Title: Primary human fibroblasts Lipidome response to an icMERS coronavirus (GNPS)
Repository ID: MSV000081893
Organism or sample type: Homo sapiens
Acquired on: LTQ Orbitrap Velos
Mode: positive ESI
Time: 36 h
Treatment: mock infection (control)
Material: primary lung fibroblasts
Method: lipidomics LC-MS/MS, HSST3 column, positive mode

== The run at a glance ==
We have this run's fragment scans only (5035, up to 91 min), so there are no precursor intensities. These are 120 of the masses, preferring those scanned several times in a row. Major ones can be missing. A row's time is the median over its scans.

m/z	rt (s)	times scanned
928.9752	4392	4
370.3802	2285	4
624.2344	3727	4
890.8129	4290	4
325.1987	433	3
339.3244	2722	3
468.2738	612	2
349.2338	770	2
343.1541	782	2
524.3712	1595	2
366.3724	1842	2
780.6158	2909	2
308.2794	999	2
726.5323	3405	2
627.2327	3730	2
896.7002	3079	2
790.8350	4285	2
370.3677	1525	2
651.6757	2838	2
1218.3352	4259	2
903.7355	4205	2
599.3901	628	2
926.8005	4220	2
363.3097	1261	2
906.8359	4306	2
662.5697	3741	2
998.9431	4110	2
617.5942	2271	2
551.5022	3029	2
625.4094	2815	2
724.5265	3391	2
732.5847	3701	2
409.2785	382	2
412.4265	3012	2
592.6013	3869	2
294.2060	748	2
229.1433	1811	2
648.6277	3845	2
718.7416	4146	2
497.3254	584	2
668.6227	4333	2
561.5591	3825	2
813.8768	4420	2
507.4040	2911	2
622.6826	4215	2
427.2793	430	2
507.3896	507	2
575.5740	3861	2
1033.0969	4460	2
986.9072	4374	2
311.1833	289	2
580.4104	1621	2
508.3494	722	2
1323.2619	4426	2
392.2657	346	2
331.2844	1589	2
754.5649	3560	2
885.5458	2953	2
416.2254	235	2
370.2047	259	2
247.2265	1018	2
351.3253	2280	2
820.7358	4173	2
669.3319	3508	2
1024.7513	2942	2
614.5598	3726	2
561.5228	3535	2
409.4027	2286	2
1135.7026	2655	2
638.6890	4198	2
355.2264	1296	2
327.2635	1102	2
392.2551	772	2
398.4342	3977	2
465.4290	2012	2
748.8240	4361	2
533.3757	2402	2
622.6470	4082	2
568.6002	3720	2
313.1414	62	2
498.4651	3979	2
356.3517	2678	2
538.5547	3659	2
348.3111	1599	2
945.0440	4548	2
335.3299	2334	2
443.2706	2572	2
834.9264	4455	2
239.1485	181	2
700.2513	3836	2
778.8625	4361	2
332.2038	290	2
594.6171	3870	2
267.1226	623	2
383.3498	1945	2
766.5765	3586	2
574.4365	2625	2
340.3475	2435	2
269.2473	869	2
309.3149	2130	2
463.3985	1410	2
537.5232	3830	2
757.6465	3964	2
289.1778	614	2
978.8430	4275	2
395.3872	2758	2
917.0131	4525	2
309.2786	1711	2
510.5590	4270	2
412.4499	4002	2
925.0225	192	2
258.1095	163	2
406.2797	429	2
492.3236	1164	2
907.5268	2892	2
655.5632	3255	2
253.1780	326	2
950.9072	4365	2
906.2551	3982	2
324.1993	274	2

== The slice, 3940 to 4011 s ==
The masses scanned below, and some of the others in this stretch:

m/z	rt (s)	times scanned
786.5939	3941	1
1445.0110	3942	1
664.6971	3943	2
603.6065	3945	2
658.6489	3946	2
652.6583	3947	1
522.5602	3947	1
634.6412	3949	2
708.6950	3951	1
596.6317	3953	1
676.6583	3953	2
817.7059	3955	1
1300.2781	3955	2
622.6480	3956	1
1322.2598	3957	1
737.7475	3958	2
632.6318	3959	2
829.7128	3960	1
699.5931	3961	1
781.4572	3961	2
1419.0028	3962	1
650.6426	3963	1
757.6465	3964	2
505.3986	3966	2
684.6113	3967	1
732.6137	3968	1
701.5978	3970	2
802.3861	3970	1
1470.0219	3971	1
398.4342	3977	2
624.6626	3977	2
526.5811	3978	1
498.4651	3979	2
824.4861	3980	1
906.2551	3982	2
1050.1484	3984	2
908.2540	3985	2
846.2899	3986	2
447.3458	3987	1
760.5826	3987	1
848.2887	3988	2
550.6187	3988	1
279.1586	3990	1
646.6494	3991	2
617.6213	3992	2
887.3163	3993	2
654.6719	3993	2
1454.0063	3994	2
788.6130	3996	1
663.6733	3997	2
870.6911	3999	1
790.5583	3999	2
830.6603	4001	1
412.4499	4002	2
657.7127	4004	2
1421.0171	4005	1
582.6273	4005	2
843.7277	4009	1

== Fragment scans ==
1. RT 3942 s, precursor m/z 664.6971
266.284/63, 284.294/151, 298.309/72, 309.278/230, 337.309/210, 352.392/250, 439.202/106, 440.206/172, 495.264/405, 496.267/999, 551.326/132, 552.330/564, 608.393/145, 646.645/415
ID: Reads as inorganic or metal-containing ion. A better scan would help confirm this. (p = 0.78)

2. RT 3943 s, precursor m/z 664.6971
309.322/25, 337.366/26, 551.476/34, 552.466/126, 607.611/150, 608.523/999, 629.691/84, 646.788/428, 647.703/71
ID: Reads as inorganic or metal-containing ion. (p = 0.80)

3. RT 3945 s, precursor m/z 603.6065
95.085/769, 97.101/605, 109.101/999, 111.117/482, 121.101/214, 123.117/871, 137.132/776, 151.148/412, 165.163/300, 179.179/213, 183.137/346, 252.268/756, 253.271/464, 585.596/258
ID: Neutral losses: H2O to 585.596. Formula candidates: C41H79O2+ 0.88. If C41H79O2+: fragment formulas: 585.596 C41H77O+, 183.137 C11H19O2+, 179.179 C13H23+, 165.163 C12H21+, 151.148 C11H19+, 137.132 C10H17+, 123.117 C9H15+, 121.101 C9H13+, 111.117 C8H15+, 109.101 C8H13+, 97.101 C7H13+, 95.085 C7H11+.

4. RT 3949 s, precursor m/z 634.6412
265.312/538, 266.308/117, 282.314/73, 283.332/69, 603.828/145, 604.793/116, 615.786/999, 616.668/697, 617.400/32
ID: Reads as inorganic or metal-containing ion. (p = 0.80)

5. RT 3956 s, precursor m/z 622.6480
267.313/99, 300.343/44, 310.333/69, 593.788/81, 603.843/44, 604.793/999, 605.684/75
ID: Composition C41H84NO2+; not identified further. A better scan would help confirm this.

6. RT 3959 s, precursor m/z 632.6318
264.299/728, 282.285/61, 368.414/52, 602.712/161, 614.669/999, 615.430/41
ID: Composition C42H82NO2+; not identified further. A better scan would help confirm this. Much of the strong signal is not assigned to this ion.

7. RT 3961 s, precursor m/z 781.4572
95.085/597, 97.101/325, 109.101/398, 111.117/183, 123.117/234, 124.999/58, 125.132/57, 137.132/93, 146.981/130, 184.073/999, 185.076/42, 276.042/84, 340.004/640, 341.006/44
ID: Fragments with one fitting formula: 137.132 C10H17+, 125.132 C9H17+, 123.117 C9H15+, 111.117 C8H15+, 109.101 C8H13+, 97.101 C7H13+, 95.085 C7H11+.

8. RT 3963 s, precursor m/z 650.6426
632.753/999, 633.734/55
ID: Best ion formula, uncertain: C42H84NO3+. A better scan would help confirm this.

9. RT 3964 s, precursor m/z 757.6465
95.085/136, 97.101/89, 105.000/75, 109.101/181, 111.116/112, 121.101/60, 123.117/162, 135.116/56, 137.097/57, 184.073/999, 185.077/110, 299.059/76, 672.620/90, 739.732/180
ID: Fragments with one fitting formula: 135.116 C10H15+, 123.117 C9H15+, 121.101 C9H13+, 111.116 C8H15+, 109.101 C8H13+, 97.101 C7H13+, 95.085 C7H11+.

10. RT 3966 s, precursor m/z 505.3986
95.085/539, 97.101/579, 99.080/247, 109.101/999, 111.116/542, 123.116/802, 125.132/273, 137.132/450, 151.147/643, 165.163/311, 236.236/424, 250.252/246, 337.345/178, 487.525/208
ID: Formula candidates: C30H53N2O4+ 0.58. Top candidate: [M+H]+ of C30H52N2O4. If C30H53N2O4+: fragments: 337.345 C23H45O+, 250.252 C17H32N+, 236.236 C16H30N+, 165.163 C12H21+, 151.147 C11H19+, 137.132 C10H17+, 125.132 C9H17+, 123.116 C9H15+, 111.116 C8H15+, 109.101 C8H13+, 99.080 C6H11O+, 97.101 C7H13+, 95.085 C7H11+.

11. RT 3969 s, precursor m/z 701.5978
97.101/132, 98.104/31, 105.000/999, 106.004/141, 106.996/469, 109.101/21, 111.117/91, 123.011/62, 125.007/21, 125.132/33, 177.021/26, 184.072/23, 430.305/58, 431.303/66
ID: Fragments with one fitting formula: 111.117 C8H15+, 97.101 C7H13+.

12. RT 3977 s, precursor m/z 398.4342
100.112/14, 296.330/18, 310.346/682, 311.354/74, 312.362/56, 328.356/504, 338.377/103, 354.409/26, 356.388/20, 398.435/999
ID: Best ion formula, uncertain: C26H56NO+. A better scan would help confirm this. (p = 0.77).
Peak assignments:
310.346 C21H44N+ (loss of C5H12O)
312.362 C21H46N+ (loss of C5H10O)
328.356 C21H46NO+ (loss of C5H10)
338.377 C23H48N+ (loss of C3H8O)
398.435 C26H56NO+ (precursor)

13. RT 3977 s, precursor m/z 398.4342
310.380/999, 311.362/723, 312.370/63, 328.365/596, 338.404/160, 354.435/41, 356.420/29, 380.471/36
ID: Best ion formula, uncertain: C26H56NO+. A better scan would help confirm this. Much of the strong signal is not assigned to this ion.

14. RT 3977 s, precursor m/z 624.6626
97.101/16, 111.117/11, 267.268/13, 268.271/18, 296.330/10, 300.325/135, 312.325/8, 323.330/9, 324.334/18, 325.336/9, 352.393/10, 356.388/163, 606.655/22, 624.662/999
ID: C41H86NO2+ fits the precursor's mass; [M+H]+ of C41H85NO2. Structure not assigned.
Peak assignments:
97.101 C7H13+
111.117 C8H15+
267.268 C18H35O+
296.330 C20H42N+
300.325 C19H42NO+
312.325 C20H42NO+
323.330 C22H43O+
352.393 C24H50N+
356.388 C23H50NO+
606.655 C41H84NO+ (loss of H2O)
624.662 C41H86NO2+ (precursor)

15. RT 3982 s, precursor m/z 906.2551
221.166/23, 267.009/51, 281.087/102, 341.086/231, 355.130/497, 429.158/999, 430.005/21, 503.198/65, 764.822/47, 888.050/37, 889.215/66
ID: Reads as siloxane background ion. A better scan would help confirm this. (p = 0.93)

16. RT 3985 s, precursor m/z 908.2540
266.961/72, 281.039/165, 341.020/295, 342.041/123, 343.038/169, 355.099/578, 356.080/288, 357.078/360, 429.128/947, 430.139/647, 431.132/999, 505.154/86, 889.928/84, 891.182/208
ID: Reads as siloxane background ion. A better scan would help confirm this. (p = 0.93)

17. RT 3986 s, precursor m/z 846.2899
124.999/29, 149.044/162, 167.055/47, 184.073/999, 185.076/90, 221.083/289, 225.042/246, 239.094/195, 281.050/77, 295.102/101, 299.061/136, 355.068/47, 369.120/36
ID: Reads as siloxane background ion. (p = 0.95)

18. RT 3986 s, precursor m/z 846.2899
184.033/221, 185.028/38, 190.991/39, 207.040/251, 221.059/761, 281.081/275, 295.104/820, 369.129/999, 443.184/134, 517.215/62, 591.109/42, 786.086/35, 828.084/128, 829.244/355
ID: Reads as siloxane background ion. A better scan would help confirm this. (p = 0.93)

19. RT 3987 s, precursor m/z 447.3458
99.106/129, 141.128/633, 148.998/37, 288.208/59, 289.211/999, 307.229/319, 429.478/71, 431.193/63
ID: Best ion formula, uncertain: C28H47O4+. Much of the strong signal is not assigned to this ion.

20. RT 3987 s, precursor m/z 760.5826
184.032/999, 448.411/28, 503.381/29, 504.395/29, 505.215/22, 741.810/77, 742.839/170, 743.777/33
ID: Best ion formula, uncertain: C42H83NO8P+. A better scan would help confirm this.

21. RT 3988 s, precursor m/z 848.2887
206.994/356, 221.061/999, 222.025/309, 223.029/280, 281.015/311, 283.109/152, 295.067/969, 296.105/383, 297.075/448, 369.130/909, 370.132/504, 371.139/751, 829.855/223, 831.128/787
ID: Reads as siloxane background ion. A better scan would help confirm this. (p = 0.93)

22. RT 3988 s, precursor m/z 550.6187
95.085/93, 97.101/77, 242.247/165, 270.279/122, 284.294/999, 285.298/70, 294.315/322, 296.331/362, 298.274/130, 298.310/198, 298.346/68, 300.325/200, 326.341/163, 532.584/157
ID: Fragments with one fitting formula: 97.101 C7H13+, 95.085 C7H11+.

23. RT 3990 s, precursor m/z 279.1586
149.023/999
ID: Likely formula C16H22O4 ([M+H]+, ion C16H23O4+). (p = 0.92). Likely class: Benzene and substituted derivatives. A better scan would help confirm this.
Peak assignments:
149.023 C8H5O3+ (loss of C8H18O)

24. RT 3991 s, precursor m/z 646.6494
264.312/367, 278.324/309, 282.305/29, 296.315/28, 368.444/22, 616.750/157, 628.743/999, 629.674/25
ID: Composition C43H84NO2+; not identified further. A better scan would help confirm this. Much of the strong signal is not assigned to this ion.

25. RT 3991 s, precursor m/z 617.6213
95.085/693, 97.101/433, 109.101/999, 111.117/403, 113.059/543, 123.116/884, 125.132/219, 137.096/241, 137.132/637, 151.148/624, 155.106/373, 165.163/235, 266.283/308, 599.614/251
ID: Formula only (level 4): ion C42H81O2+; adduct uncertain.
Peak assignments:
95.085 C7H11+
97.101 C7H13+
109.101 C8H13+
111.117 C8H15+
113.059 C6H9O2+
123.116 C9H15+
125.132 C9H17+
137.096 C9H13O+
137.132 C10H17+
151.148 C11H19+
155.106 C9H15O2+
165.163 C12H21+
599.614 C42H79O+ (loss of H2O)

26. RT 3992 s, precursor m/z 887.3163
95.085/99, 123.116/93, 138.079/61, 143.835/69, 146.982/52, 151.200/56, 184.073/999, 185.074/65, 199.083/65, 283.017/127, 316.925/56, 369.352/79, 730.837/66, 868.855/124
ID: Fragments with one fitting formula: 123.116 C9H15+, 95.085 C7H11+.

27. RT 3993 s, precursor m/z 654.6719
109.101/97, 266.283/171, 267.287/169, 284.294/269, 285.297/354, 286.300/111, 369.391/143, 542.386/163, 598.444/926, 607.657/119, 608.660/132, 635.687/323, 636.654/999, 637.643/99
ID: Fragments with one fitting formula: 109.101 C8H13+.

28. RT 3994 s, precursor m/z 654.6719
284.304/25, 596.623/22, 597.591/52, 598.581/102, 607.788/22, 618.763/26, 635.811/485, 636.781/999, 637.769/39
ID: Reads as inorganic or metal-containing ion. (p = 0.80)

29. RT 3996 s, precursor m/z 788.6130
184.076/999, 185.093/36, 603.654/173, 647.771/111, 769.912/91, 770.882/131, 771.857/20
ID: Likely formula C44H86NO8P ([M+H]+, ion C44H87NO8P+). (p = 0.94). Likely class: Glycerophospholipids.
Peak assignments:
184.076 C12H10NO+

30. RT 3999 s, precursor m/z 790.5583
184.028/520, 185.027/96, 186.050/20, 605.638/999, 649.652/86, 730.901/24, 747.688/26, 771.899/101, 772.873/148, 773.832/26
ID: Composition C42H81NO10P+; not identified further. A better scan would help confirm this. Much of the strong signal is not assigned to this ion.

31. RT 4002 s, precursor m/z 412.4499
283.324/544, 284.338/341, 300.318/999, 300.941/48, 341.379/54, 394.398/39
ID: Composition C27H58NO+; not identified further. A better scan would help confirm this. Much of the strong signal is not assigned to this ion.

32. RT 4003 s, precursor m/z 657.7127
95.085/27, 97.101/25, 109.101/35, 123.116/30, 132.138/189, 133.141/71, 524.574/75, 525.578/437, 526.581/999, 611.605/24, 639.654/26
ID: Reads as inorganic or metal-containing ion. (p = 0.80)

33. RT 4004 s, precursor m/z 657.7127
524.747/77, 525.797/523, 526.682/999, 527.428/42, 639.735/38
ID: Reads as inorganic or metal-containing ion. A better scan would help confirm this. (p = 0.78)

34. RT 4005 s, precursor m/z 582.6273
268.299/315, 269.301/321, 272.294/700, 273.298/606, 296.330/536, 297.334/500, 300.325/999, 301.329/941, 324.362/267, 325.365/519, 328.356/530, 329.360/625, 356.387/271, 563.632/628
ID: No confident match or formula.

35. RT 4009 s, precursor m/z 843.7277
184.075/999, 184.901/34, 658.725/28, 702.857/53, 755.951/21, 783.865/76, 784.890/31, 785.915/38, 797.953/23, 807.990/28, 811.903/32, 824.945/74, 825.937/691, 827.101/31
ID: A weak lead: SM 44:1;O2, C49H99N2O6P, [M+H]+. A better scan would help confirm this. (p = 0.65).
Peak assignments:
184.075 C12H10NO+

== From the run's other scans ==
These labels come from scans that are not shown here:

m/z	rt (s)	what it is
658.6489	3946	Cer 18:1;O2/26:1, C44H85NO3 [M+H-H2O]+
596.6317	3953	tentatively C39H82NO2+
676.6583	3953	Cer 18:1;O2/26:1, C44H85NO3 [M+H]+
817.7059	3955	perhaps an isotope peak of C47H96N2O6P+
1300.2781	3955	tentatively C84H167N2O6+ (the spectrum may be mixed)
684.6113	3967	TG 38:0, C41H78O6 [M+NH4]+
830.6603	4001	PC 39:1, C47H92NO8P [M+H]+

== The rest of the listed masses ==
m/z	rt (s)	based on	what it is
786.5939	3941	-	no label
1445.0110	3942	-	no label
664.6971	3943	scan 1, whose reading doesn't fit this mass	no label
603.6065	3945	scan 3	no label
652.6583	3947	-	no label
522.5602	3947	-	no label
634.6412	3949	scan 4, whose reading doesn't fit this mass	no label
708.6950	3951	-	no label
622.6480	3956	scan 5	probably C41H84NO2+
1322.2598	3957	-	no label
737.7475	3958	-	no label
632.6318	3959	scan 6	probably C42H82NO2+ (the spectrum may be mixed)
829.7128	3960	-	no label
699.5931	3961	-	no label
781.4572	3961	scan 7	no label
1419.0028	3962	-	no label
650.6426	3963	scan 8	tentatively C42H84NO3+
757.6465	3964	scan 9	no label
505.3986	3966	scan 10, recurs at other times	no label (perhaps background, or a peak's tail)
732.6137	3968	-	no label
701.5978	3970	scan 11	no label
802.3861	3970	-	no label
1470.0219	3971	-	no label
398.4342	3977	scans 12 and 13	tentatively C26H56NO+
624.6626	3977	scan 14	probably C41H85NO2 [M+H]+
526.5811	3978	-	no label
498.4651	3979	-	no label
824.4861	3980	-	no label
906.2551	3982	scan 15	probably a siloxane background ion
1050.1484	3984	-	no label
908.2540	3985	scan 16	probably a siloxane background ion
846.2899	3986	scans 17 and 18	probably a siloxane background ion
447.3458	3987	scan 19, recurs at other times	tentatively C28H47O4+ (the spectrum may be mixed) (perhaps background, or a peak's tail)
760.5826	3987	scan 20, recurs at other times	tentatively C42H83NO8P+ (perhaps background, or a peak's tail)
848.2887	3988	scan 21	probably a siloxane background ion
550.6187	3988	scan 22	no label
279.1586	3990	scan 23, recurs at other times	probably C16H22O4 [M+H]+ (perhaps background, or a peak's tail)
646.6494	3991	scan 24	probably C43H84NO2+ (the spectrum may be mixed)
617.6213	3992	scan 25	C42H81O2+
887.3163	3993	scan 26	no label
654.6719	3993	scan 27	no label
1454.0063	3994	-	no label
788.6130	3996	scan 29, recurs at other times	probably C44H86NO8P [M+H]+ (perhaps background, or a peak's tail)
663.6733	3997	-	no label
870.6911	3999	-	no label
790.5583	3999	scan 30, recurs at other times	probably C42H81NO10P+ (the spectrum may be mixed) (perhaps background, or a peak's tail)
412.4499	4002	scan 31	probably C27H58NO+ (the spectrum may be mixed)
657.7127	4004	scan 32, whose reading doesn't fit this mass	no label
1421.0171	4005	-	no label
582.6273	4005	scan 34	no label
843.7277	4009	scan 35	tentatively SM 44:1;O2, C49H99N2O6P [M+H]+